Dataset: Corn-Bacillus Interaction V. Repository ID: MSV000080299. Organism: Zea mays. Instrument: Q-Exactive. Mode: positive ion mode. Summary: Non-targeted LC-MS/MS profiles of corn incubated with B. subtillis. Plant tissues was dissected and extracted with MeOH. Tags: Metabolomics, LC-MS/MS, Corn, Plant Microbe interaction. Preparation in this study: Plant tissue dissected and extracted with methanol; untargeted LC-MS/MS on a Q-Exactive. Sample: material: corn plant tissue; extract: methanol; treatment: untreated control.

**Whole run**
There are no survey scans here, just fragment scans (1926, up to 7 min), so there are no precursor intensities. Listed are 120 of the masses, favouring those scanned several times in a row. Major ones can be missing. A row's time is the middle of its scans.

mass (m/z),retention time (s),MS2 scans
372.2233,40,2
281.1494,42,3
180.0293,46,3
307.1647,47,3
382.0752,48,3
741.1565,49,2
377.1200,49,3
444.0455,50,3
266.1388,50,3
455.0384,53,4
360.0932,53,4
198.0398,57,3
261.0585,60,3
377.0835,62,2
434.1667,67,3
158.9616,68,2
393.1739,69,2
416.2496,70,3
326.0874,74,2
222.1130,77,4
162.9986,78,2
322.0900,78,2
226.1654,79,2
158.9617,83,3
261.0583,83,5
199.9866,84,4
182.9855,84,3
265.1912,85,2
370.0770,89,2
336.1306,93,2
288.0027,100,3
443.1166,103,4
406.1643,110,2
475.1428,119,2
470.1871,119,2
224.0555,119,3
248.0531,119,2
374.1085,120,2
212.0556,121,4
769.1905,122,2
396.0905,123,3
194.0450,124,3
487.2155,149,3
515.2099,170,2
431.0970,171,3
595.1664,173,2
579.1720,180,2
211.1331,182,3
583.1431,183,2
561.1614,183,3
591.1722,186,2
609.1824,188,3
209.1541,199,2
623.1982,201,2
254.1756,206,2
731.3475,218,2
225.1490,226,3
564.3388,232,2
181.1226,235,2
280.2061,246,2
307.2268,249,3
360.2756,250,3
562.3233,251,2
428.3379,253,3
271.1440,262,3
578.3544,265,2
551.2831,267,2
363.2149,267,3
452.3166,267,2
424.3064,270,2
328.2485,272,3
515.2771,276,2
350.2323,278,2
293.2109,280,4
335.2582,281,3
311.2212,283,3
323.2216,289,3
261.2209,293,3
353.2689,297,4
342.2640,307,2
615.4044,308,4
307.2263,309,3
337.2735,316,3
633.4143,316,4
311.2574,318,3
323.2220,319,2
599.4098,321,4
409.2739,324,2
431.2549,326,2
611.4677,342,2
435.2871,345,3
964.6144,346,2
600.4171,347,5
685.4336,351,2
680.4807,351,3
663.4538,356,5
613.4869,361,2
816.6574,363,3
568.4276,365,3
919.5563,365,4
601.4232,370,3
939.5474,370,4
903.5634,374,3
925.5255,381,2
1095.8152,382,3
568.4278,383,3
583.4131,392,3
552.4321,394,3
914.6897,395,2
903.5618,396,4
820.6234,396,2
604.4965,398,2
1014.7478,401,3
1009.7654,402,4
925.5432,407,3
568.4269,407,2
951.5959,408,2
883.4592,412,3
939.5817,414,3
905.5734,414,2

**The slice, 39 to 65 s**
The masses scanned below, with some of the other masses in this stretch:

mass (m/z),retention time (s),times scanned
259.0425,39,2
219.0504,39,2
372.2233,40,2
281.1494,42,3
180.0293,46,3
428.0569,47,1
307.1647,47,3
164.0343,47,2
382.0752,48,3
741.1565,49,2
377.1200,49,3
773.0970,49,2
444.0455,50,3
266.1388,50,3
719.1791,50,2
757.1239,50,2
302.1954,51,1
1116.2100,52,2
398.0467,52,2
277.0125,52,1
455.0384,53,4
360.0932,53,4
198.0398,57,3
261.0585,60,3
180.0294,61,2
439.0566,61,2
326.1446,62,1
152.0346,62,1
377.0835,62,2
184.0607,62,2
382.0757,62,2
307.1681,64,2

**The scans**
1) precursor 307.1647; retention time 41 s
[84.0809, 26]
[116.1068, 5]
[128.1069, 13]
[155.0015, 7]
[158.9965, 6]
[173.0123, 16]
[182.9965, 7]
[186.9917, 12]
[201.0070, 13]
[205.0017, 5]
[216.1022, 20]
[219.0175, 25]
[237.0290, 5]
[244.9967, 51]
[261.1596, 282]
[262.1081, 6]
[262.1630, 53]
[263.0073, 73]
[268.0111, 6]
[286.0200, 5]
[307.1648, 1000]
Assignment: Probably not a sample metabolite as such: calcium adduct ion, CaC10H27N4O4+. (p = 0.60)

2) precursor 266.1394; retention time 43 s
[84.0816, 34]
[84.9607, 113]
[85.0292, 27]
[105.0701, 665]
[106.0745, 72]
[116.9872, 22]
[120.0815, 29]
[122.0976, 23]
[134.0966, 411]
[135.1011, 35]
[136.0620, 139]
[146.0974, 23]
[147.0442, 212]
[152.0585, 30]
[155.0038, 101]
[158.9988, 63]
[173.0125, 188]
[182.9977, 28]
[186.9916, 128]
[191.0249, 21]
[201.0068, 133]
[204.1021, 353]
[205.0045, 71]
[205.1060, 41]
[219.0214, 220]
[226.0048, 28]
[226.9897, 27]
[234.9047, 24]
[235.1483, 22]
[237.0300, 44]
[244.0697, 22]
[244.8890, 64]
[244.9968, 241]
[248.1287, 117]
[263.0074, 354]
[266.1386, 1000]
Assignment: Ion formula probably C14H20NO4+. This scan alone may not settle the call.

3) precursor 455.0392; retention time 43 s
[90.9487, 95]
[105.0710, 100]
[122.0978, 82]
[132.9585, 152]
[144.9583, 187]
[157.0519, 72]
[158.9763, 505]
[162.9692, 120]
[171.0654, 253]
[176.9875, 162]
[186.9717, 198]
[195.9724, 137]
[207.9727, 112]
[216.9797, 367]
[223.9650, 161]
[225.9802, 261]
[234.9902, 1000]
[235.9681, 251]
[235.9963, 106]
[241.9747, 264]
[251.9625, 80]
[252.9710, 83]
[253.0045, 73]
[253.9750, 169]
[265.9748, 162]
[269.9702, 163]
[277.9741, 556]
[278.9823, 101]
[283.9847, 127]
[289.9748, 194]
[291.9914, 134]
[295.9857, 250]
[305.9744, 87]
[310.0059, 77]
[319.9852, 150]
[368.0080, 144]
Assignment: Likely inorganic or metal-containing ion. (p = 0.80)

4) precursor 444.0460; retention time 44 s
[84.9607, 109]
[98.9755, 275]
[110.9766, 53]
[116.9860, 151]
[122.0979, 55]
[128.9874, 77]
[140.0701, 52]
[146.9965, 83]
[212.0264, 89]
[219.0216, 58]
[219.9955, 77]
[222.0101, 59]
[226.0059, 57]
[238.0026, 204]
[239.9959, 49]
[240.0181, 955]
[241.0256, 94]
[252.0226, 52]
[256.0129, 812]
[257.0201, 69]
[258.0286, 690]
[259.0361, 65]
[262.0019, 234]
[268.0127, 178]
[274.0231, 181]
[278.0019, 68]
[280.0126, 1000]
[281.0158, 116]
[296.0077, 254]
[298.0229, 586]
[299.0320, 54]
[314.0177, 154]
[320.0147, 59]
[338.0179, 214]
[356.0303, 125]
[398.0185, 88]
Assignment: Likely metal adduct ion. (p = 0.55)

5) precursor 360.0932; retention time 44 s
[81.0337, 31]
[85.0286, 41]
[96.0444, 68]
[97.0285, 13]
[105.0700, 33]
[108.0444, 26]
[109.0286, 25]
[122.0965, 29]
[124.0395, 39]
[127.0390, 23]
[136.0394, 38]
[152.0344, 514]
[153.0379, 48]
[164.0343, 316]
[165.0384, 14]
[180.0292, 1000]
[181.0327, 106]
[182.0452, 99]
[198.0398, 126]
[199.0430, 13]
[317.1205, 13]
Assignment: [M+H]+ of C14H17NO10; a weak lead is TRIBOA-glucoside, O=C1C(OC2OC(CO)C(O)C(O)C2O)Oc2cc(O)ccc2N1O or something close to it. (p = 0.54).
Annotated peaks: 85.0286 C4H5O2+; 96.0444 C5H6NO+; 152.0344 C7H6NO3+; 164.0343 C8H6NO3+; 180.0292 C8H6NO4+; 182.0452 C8H8NO4+; 198.0398 C8H8NO5+

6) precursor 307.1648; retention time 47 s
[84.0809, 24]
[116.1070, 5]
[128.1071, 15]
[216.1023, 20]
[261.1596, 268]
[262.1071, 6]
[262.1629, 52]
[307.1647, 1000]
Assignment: Ion formula probably C16H23N2O4+. This scan alone may not settle the call. (p = 0.81).
Annotated peaks: 84.0809 C5H10N+; 128.1071 C7H14NO+; 216.1023 C13H14NO2+ (loss of C3H9NO2); 261.1596 C15H21N2O2+ (loss of CH2O2); 307.1647 precursor

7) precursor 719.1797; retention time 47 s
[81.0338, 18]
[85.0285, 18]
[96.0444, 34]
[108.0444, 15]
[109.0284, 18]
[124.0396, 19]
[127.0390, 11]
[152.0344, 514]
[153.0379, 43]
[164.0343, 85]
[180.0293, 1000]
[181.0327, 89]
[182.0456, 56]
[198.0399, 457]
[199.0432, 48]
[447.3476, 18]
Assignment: Elutes with scan 5, and together they fit one molecule, C14H17NO10, as [M+H]+ there and [2M+H]+ here. So this ion is probably C28H35N2O20+.
Annotated peaks: 152.0344 C7H6NO3+; 164.0343 C8H6NO3+; 180.0293 C8H6NO4+; 182.0456 C8H8NO4+; 198.0399 C8H8NO5+

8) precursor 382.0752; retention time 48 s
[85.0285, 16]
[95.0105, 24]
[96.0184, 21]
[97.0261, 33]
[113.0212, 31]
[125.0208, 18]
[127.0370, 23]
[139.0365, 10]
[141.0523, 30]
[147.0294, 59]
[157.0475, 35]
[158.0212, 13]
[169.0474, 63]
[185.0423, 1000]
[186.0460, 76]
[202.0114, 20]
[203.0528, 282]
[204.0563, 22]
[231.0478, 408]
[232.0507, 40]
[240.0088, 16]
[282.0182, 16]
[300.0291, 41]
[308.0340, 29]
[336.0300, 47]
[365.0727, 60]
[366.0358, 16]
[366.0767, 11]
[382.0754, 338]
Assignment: C14H17NNaO10+; most likely C14H17NO10 as [M+Na]+. No structure assigned. Another ion of the same compound would help confirm this. (p = 0.84).
Annotated peaks: 147.0294 C5H7O5+; 169.0474 C6H10NaO4+; 185.0423 C6H10NaO5+; 203.0528 C6H12NaO6+; 231.0478 C7H12NaO7+; 382.0754 precursor

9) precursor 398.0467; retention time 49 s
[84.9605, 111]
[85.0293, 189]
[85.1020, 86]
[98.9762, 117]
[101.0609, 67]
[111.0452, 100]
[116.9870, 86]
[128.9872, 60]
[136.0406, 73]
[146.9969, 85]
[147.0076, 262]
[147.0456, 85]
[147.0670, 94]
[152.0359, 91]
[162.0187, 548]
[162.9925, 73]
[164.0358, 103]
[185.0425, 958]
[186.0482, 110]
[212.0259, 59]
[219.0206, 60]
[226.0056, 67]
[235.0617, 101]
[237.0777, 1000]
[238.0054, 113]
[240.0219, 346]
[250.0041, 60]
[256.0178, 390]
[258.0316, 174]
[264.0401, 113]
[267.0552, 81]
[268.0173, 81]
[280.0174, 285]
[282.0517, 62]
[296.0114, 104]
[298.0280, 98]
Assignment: Small ions: 85.1020 C6H13+, 85.0293 C4H5O2+.

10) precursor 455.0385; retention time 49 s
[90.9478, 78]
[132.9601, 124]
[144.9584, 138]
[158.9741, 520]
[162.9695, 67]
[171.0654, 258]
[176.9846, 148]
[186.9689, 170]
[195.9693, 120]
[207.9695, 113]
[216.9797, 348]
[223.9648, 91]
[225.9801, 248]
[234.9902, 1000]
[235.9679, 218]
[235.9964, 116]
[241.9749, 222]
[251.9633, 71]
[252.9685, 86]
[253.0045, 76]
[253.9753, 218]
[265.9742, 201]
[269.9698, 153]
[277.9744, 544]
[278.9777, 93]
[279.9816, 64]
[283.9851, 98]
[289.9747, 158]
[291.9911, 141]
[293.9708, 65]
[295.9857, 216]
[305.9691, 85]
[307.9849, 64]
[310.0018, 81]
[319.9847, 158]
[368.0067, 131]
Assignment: Likely inorganic or metal-containing ion. (p = 0.80)

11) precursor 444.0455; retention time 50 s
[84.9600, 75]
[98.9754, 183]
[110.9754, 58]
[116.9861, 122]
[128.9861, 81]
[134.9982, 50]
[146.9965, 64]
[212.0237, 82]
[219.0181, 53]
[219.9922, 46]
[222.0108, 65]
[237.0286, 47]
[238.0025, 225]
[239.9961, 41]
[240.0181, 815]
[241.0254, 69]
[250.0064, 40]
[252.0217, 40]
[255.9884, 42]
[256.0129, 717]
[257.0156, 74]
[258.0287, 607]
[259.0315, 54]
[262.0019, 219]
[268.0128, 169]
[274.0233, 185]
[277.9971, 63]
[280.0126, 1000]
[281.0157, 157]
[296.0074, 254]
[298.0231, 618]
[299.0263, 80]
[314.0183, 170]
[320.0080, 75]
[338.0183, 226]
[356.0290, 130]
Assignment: Likely metal adduct ion. (p = 0.55)

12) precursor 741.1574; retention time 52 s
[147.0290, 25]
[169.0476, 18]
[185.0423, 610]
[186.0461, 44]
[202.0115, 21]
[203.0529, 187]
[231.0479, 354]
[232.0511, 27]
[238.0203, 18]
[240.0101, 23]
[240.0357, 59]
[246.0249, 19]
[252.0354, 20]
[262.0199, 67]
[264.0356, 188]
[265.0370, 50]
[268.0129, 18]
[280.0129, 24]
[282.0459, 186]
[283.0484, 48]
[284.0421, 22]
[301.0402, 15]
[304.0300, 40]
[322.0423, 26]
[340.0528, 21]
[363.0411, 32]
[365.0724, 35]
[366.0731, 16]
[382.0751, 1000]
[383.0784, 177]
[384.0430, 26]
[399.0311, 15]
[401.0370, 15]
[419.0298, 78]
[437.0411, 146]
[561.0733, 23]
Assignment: Ion formula probably C28H34N2NaO20+. Another ion of the same compound would help confirm this. (p = 0.73).
Annotated peaks: 185.0423 C6H10NaO5+; 203.0529 C6H12NaO6+; 231.0479 C7H12NaO7+; 240.0357 C6H10NO9+; 262.0199 C8H8NO9+; 264.0356 C8H10NO9+; 282.0459 C8H12NO10+; 304.0300 C10H10NO10+; 382.0751 C14H17NNaO10+

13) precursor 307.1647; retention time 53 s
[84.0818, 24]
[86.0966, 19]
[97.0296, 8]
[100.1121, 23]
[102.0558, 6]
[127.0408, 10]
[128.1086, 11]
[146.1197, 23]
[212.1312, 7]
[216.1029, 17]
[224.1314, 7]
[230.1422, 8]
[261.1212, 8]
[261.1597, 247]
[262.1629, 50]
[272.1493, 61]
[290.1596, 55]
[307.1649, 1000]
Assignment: Ion formula probably C16H23N2O4+. This scan alone may not settle the call. (p = 0.77).
Annotated peaks: 84.0818 C5H10N+; 86.0966 C5H12N+; 100.1121 C6H14N+; 216.1029 C13H14NO2+ (loss of C3H9NO2); 261.1597 C15H21N2O2+ (loss of CH2O2); 307.1649 precursor

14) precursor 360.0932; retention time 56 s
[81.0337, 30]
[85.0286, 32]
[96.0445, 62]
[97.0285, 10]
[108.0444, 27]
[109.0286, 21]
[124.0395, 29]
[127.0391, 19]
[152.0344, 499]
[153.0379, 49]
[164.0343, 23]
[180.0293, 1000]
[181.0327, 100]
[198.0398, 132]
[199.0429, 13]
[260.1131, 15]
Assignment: [M+H]+ of C14H17NO10; a weak lead is TRIBOA-glucoside, O=C1C(OC2OC(CO)C(O)C(O)C2O)Oc2cc(O)ccc2N1O or something close to it. (p = 0.54).
Annotated peaks: 96.0445 C5H6NO+; 152.0344 C7H6NO3+; 180.0293 C8H6NO4+; 198.0398 C8H8NO5+

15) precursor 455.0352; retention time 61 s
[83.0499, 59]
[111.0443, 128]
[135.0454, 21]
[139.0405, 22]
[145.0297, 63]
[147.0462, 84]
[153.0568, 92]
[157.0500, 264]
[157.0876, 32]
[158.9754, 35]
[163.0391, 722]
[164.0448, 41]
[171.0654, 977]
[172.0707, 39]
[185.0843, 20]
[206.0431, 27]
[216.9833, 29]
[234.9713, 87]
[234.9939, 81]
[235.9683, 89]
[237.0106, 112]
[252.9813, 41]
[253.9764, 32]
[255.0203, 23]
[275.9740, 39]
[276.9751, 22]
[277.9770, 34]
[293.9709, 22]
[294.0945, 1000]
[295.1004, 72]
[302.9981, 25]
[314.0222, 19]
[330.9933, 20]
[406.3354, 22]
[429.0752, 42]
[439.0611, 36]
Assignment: Small ions: 111.0443 C6H7O2+, 83.0499 C5H7O+.

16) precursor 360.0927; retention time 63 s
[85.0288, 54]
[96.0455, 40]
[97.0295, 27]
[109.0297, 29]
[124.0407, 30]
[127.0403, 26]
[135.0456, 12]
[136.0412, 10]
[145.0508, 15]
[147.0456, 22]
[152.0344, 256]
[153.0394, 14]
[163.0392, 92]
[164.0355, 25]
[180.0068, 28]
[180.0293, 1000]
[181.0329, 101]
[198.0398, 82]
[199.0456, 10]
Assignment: [M+H]+ of C14H17NO10; a weak lead is TRIBOA-glucoside, O=C1C(OC2OC(CO)C(O)C(O)C2O)Oc2cc(O)ccc2N1O or something close to it. (p = 0.53).
Annotated peaks: 85.0288 C4H5O2+; 152.0344 C7H6NO3+; 163.0392 C9H7O3+; 180.0293 C8H6NO4+; 198.0398 C8H8NO5+

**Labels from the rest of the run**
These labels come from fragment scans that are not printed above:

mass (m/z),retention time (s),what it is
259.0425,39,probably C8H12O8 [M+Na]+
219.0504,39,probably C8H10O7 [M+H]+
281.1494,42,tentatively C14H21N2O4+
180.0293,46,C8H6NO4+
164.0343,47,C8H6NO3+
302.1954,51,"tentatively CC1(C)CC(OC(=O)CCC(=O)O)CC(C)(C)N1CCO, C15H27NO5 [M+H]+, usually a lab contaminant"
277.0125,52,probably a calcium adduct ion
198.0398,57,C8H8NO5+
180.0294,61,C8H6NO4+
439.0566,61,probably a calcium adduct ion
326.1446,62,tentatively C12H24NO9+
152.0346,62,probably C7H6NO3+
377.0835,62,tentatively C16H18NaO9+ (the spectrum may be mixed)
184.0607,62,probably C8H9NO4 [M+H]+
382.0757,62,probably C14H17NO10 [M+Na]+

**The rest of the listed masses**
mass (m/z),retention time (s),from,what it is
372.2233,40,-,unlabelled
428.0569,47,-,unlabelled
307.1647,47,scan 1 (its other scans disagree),probably a calcium adduct ion
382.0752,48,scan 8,probably C14H17NO10 [M+Na]+
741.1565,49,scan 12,tentatively C28H34N2NaO20+
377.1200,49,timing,probably [M+NH4]+ of the molecule that gives 360.0932 (tentatively TRIBOA-glucoside or an isomer)
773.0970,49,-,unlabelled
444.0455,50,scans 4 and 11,probably a metal adduct ion
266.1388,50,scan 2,tentatively C14H20NO4+
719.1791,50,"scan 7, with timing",probably [2M+H]+ of the molecule that gives 360.0932 (tentatively TRIBOA-glucoside or an isomer)
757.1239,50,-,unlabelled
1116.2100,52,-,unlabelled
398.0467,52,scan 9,unlabelled
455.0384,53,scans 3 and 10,probably an inorganic or metal-containing ion
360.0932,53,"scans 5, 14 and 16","tentatively TRIBOA-glucoside or an isomer, C14H17NO10 [M+H]+"
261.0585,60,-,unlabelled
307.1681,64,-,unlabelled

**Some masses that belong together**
- At 53 s, 3 masses probably come from one molecule, tentatively TRIBOA-glucoside or an isomer (C14H17NO10): 360.0932 [M+H]+, 377.1200 [M+NH4]+ and 719.1791 [2M+H]+.